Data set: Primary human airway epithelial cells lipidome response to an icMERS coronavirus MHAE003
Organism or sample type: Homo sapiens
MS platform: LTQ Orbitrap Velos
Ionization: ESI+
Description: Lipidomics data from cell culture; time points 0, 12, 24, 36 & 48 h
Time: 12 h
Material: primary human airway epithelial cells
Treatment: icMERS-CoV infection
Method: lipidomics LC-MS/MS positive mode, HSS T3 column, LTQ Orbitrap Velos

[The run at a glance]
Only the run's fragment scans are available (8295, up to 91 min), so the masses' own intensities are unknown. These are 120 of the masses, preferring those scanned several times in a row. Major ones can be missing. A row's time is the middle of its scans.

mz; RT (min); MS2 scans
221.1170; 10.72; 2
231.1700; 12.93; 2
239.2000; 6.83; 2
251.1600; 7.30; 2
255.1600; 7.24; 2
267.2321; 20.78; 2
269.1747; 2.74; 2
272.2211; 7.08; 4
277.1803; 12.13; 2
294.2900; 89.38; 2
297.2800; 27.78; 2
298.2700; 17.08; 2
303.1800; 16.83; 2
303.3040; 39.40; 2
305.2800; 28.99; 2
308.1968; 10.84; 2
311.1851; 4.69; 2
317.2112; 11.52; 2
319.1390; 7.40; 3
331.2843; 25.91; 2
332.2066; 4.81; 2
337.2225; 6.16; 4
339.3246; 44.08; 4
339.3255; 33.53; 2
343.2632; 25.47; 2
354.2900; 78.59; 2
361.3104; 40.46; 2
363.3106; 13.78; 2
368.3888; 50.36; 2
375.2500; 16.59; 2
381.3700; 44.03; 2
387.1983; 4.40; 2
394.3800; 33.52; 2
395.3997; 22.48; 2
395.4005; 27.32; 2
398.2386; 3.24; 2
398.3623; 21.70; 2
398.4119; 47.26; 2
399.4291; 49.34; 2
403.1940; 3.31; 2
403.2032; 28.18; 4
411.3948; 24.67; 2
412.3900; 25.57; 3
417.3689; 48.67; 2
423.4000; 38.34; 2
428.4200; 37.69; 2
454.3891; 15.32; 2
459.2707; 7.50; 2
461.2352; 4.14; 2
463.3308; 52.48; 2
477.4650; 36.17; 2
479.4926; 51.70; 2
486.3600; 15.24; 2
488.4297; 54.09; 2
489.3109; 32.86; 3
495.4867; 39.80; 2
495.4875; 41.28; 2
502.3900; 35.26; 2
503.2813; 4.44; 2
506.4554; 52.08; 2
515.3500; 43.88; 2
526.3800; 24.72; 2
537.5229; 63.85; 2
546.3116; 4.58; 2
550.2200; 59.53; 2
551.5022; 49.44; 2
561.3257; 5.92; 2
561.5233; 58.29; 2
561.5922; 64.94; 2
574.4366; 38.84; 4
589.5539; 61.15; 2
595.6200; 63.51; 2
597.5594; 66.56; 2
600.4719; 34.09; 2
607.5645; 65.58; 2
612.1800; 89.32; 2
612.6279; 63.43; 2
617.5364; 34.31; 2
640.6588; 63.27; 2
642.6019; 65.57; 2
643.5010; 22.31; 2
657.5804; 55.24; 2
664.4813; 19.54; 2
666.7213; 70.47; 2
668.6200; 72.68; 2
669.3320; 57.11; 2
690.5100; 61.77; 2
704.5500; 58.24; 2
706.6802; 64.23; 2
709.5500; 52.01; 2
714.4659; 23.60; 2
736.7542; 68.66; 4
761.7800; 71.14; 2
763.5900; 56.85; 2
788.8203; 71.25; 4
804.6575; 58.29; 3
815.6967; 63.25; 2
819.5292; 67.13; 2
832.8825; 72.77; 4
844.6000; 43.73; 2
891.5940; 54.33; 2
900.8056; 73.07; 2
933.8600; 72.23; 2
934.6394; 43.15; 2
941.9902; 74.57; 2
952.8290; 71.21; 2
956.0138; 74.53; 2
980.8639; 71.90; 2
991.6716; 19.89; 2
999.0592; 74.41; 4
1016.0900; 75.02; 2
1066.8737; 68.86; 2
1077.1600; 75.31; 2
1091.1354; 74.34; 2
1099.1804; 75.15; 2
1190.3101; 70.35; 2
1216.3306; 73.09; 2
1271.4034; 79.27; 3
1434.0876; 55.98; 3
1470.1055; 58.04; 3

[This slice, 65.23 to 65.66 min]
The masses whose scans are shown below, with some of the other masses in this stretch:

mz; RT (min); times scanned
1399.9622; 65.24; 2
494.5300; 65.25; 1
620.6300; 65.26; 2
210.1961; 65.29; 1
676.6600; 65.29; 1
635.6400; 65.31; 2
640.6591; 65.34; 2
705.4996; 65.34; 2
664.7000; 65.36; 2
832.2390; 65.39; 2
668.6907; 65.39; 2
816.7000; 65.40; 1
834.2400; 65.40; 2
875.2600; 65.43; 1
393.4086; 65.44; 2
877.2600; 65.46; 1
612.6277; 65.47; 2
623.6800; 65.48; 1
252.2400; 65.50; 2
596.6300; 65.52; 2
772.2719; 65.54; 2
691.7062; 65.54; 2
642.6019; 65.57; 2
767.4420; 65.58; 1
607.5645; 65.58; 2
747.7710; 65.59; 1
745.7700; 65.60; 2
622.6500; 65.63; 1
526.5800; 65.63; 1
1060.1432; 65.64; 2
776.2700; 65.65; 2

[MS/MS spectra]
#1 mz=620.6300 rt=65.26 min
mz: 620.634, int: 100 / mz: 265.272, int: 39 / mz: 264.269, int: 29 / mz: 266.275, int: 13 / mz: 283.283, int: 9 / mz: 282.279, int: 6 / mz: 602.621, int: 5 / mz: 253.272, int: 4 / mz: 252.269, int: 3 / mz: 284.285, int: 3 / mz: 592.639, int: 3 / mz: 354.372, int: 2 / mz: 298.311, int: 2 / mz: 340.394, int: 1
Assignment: Likely inorganic or metal-containing ion. This scan alone may not settle the call. Confidence 0.78.

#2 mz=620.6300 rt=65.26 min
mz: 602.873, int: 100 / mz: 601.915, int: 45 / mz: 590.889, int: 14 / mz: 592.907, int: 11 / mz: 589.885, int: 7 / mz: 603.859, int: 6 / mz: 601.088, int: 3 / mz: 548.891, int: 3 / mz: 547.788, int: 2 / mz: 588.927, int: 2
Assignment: Likely inorganic or metal-containing ion. Confidence 0.80.

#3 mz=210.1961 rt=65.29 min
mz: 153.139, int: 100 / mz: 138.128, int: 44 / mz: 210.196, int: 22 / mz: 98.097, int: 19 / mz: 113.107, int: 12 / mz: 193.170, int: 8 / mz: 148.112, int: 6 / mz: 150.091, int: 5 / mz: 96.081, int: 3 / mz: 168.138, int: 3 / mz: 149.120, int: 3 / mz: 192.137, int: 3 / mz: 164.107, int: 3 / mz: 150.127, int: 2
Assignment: Ion C12H24N3+, likely [M+H]+ of C12H23N3; structure open. Confidence 0.85.
Peaks: 98.097: C6H12N+; 113.107: C6H13N2+; 138.128: C9H16N+; 153.139: C9H17N2+; 193.170: C12H21N2+; 210.196: precursor

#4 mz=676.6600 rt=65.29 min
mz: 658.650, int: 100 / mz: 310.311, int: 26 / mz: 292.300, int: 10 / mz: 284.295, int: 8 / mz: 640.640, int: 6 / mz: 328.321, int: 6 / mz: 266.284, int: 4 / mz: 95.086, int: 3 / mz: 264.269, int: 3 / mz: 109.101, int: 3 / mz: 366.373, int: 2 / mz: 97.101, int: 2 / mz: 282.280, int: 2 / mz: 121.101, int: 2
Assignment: Ion C44H86NO3+, likely [M+H]+ of C44H85NO3; structure open. Confidence 0.97. Likely class: Sphingolipids.
Peaks: 284.295: C18H38NO+; 292.300: C20H38N+; 310.311: C20H40NO+; 328.321: C20H42NO2+; 640.640: C44H82NO+; 658.650: C44H84NO2+

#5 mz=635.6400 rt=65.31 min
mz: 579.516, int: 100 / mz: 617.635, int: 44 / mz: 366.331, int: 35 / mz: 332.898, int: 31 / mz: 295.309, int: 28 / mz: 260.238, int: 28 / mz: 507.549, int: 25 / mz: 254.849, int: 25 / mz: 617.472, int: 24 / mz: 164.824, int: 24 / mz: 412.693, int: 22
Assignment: Likely inorganic or metal-containing ion. Confidence 0.65.

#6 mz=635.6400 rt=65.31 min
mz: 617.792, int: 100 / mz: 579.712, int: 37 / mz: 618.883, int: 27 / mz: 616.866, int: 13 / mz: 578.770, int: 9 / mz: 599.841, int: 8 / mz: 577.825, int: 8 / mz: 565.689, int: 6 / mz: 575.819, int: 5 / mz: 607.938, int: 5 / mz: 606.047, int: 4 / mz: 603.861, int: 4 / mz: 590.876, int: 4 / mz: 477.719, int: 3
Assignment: Likely inorganic or metal-containing ion. Confidence 0.65.

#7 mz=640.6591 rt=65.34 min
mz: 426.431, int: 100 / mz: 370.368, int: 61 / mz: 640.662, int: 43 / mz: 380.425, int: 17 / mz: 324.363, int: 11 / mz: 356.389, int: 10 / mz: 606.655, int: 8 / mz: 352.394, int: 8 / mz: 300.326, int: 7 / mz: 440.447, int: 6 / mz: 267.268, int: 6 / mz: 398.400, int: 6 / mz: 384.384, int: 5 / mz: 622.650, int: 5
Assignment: Best ion formula, uncertain: C41H86NO3+. Confidence 0.81.
Peaks: 267.268: C18H35O+; 300.326: C19H42NO+; 324.363: C22H46N+; 352.394: C24H50N+; 356.389: C23H50NO+; 370.368: C23H48NO2+; 380.425: C26H54N+; 384.384: C24H50NO2+; 398.400: C25H52NO2+; 426.431: C27H56NO2+; 440.447: C28H58NO2+; 622.650: C41H84NO2+; 640.662: precursor

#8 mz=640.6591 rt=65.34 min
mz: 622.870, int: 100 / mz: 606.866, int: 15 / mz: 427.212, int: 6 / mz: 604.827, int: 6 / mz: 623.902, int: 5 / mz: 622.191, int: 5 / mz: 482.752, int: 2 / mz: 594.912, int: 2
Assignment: Best ion formula, uncertain: C41H86NO3+. This scan alone may not settle the call. Some main peaks are unassigned, so the spectrum may be mixed.

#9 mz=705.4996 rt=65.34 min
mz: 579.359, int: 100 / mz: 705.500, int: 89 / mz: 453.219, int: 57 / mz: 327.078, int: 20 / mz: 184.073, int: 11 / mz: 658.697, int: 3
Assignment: Candidate ion formulas, none certain: C45H70O4P+ 0.08. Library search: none.

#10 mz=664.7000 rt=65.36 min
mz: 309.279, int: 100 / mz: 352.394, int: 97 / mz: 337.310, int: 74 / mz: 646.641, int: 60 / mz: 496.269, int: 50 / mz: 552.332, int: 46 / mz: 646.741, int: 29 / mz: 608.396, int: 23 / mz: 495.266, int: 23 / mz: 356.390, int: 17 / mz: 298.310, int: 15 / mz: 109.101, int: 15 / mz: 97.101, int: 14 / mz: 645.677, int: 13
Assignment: Likely inorganic or metal-containing ion. This scan alone may not settle the call. Confidence 0.76.

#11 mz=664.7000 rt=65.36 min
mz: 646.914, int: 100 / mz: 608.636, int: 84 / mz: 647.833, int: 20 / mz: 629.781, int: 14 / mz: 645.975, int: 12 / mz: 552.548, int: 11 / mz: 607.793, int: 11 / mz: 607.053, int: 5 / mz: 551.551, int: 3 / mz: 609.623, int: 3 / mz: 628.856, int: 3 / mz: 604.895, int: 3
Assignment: Likely inorganic or metal-containing ion. Confidence 0.65.

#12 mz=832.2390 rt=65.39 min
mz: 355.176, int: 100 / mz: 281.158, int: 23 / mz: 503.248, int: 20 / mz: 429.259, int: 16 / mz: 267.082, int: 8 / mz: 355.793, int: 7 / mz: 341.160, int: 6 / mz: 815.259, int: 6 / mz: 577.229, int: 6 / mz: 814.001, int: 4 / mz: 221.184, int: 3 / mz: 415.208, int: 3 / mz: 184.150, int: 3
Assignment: Likely siloxane background ion. This scan alone may not settle the call. Confidence 0.93.

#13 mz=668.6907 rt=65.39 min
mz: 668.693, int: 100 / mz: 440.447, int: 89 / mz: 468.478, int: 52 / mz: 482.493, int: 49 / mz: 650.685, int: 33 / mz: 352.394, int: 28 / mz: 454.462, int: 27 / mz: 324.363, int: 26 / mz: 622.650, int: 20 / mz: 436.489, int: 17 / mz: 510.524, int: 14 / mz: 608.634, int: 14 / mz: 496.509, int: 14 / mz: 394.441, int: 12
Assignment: Best ion formula, uncertain: C43H90NO3+. Confidence 0.63.
Peaks: 324.363: C22H46N+; 352.394: C24H50N+; 394.441: C27H56N+; 436.489: C30H62N+; 440.447: C28H58NO2+; 454.462: C29H60NO2+; 468.478: C30H62NO2+; 482.493: C31H64NO2+; 496.509: C32H66NO2+; 510.524: C33H68NO2+; 608.634: C40H82NO2+; 622.650: C41H84NO2+; 650.685: C43H88NO2+; 668.693: precursor

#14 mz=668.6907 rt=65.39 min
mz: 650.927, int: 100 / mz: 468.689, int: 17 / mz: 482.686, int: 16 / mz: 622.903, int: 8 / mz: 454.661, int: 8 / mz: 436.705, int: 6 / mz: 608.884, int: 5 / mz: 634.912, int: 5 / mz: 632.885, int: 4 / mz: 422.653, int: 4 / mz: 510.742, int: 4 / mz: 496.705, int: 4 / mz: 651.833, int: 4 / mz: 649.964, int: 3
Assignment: Likely inorganic or metal-containing ion. Confidence 0.65.

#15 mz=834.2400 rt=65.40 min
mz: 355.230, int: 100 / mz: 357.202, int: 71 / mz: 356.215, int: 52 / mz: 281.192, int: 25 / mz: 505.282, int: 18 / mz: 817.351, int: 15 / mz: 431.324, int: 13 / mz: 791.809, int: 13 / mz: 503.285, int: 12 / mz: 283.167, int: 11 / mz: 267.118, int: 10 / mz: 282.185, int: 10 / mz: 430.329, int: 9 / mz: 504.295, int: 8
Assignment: Likely siloxane background ion. This scan alone may not settle the call. Confidence 0.93.

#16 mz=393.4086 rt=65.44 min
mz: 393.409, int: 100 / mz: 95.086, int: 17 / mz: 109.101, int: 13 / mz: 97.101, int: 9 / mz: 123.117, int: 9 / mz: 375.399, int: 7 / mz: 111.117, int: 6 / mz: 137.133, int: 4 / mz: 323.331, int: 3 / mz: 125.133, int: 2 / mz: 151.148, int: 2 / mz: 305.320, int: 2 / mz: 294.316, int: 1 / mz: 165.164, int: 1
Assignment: Ion C27H53O+, likely [M+H]+ of C27H52O; structure open. Confidence 0.86.
Chance of each structure for C27H52O [M+H]+: heptacos-18-en-2-one, CCCCCCCCC=CCCCCCCCCCCCCCCCC(C)=O: 0.09; CCCCCCCCC=CCCCCCCCCCCCC(=O)CCCCC (in silico): 0.04; heptacos-18-en-10-one, CCCCCCCCC=CCCCCCCCC(=O)CCCCCCCCC: 0.03; CCCCCCCCC=CCCCCCCCCCCCCCC(=O)CCC (in silico): 0.03; other: 0.81
Peaks: 95.086: C7H11+; 97.101: C7H13+; 109.101: C8H13+; 111.117: C8H15+; 123.117: C9H15+; 125.133: C9H17+; 137.133: C10H17+; 151.148: C11H19+; 165.164: C12H21+; 305.320: C22H41+; 323.331: C22H43O+; 375.399: C27H51+; 393.409: precursor

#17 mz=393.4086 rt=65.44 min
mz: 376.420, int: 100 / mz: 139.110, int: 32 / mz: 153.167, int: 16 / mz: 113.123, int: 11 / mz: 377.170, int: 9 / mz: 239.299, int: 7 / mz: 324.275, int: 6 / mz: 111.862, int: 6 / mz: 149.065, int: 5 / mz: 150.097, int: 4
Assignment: Ion formula C27H53O+; adduct and structure open. This scan alone may not settle the call. Some main peaks are unassigned, so the spectrum may be mixed.

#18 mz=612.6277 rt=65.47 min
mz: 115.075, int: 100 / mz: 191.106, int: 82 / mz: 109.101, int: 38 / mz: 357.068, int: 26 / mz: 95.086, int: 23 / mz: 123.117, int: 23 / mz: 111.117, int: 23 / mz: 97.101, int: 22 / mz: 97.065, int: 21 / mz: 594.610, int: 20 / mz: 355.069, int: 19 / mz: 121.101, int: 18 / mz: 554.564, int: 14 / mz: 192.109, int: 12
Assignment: Fragments with one fitting formula: 123.117 C9H15+, 121.101 C9H13+, 111.117 C8H15+, 109.101 C8H13+, 97.101 C7H13+, 95.086 C7H11+. Candidate ion formulas, none certain: C39H82NO3+ 0.28. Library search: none.

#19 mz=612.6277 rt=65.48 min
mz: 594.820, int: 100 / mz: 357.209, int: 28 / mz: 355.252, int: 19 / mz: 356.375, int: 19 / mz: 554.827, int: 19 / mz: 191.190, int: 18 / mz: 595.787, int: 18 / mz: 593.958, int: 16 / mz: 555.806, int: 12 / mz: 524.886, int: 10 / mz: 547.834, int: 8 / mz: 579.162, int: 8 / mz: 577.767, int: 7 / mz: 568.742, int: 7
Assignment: Likely inorganic or metal-containing ion. Confidence 0.65.

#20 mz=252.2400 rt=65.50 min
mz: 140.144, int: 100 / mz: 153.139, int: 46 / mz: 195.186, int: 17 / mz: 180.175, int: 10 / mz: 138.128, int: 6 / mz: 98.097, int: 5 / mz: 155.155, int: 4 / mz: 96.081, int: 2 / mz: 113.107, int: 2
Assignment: Ion C15H30N3+, likely [M+H]+ of C15H29N3; structure open. Confidence 0.76.
Peaks: 98.097: C6H12N+; 138.128: C9H16N+; 140.144: C9H18N+; 153.139: C9H17N2+; 155.155: C9H19N2+; 180.175: C12H22N+; 195.186: C12H23N2+

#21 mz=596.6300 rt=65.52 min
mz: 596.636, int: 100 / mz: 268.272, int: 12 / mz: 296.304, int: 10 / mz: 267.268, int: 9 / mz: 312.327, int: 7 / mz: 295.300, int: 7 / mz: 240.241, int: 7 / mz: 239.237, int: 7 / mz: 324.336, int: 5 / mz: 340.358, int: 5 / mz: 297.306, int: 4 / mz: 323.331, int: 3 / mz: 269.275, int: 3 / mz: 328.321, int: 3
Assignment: Likely inorganic or metal-containing ion. This scan alone may not settle the call. Confidence 0.78.

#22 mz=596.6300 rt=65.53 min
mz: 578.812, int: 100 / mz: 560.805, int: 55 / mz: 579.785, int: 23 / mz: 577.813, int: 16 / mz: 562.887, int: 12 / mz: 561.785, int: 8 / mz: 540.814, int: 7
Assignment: Likely inorganic or metal-containing ion. Confidence 0.80.

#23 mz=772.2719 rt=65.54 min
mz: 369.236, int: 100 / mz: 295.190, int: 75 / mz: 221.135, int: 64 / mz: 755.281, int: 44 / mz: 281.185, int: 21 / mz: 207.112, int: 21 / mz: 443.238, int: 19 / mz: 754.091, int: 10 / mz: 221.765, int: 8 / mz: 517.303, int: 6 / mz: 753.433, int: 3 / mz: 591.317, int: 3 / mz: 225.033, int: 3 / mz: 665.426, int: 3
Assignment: Likely siloxane background ion. This scan alone may not settle the call. Confidence 0.93.

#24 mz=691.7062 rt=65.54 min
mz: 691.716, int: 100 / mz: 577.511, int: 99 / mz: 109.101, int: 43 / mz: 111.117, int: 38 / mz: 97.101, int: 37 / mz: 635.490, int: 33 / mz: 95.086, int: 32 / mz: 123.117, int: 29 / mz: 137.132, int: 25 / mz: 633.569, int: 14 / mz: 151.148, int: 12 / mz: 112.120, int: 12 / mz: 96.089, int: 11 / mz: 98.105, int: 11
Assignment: Fragments with one fitting formula: 151.148 C11H19+, 137.132 C10H17+, 123.117 C9H15+, 111.117 C8H15+, 109.101 C8H13+, 97.101 C7H13+, 95.086 C7H11+. No formula scored well. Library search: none.

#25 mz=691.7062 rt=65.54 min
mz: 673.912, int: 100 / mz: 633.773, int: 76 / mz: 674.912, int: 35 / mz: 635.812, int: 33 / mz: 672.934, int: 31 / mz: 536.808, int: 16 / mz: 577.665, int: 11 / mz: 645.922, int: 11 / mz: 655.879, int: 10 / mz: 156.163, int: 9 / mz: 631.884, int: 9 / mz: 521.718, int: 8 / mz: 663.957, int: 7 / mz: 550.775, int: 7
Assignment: Likely inorganic or metal-containing ion. Confidence 0.65.

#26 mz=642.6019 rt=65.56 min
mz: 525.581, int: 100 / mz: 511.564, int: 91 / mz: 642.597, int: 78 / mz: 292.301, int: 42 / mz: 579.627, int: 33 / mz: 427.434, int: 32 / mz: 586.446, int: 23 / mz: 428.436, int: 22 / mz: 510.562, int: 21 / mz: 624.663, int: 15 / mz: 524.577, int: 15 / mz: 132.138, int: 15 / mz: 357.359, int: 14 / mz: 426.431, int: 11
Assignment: Mass differences fit C5H8O4 to 510.562. Fragments with one fitting formula: 132.138 C7H18NO+. No formula scored well. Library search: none.

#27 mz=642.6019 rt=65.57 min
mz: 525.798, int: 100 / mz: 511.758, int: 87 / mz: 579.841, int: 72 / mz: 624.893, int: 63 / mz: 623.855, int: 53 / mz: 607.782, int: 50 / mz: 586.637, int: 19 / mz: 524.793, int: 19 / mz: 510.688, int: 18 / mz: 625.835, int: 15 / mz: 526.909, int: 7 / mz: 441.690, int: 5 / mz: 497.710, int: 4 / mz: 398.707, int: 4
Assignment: Best ion formula, uncertain: C39H80NO5+. Some main peaks are unassigned, so the spectrum may be mixed.

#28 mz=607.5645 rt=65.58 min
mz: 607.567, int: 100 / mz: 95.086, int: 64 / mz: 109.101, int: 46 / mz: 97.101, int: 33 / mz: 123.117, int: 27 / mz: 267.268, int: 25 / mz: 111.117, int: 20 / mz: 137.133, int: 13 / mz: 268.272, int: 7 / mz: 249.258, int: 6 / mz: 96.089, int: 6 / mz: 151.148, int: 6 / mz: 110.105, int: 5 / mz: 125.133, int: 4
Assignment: Ion formula C39H75O4+; adduct and structure open. Confidence 1.00.
Peaks: 95.086: C7H11+; 97.101: C7H13+; 109.101: C8H13+; 111.117: C8H15+; 123.117: C9H15+; 125.133: C9H17+; 137.133: C10H17+; 151.148: C11H19+; 249.258: C18H33+; 267.268: C18H35O+; 607.567: precursor

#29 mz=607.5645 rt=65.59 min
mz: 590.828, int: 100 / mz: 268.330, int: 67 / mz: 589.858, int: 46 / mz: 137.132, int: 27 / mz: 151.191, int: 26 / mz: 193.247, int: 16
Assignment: Best ion formula, uncertain: C39H75O4+.

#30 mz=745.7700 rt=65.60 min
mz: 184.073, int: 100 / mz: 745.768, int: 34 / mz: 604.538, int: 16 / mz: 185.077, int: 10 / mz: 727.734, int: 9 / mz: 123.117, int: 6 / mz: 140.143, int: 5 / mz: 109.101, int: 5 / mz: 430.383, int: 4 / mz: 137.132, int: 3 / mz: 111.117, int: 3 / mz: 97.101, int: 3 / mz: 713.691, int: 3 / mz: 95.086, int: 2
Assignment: Fragments with one fitting formula: 140.143 C9H18N+, 123.117 C9H15+. No formula scored well. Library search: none.

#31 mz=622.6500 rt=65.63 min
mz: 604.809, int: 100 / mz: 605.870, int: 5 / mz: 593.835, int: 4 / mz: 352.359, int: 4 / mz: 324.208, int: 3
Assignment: Best ion formula, uncertain: C41H84NO2+. This scan alone may not settle the call.

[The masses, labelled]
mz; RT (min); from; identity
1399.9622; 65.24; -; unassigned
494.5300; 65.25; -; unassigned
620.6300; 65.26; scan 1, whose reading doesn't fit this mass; unassigned
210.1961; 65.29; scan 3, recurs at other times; probably C12H23N3 [M+H]+ (perhaps background, or a peak's tail)
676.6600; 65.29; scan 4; probably C44H85NO3 [M+H]+
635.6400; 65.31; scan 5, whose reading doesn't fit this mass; unassigned
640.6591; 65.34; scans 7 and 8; tentatively C41H86NO3+
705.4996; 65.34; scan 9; unassigned
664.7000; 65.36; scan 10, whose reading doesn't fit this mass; unassigned
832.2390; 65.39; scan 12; probably a siloxane background ion
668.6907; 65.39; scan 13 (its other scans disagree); tentatively C43H90NO3+
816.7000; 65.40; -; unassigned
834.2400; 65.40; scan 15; probably a siloxane background ion
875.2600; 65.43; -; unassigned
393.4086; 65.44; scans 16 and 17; probably C27H52O [M+H]+
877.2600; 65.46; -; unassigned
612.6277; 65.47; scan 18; unassigned
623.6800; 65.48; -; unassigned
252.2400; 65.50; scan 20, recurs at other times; probably C15H29N3 [M+H]+ (perhaps background, or a peak's tail)
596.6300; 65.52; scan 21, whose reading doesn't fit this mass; unassigned
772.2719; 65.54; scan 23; probably a siloxane background ion
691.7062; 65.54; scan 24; unassigned
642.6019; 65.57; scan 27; tentatively C39H80NO5+ (the spectrum may be mixed)
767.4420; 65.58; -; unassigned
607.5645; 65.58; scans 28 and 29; C39H75O4+
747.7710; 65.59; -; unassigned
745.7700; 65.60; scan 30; unassigned
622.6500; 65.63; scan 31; tentatively C41H84NO2+
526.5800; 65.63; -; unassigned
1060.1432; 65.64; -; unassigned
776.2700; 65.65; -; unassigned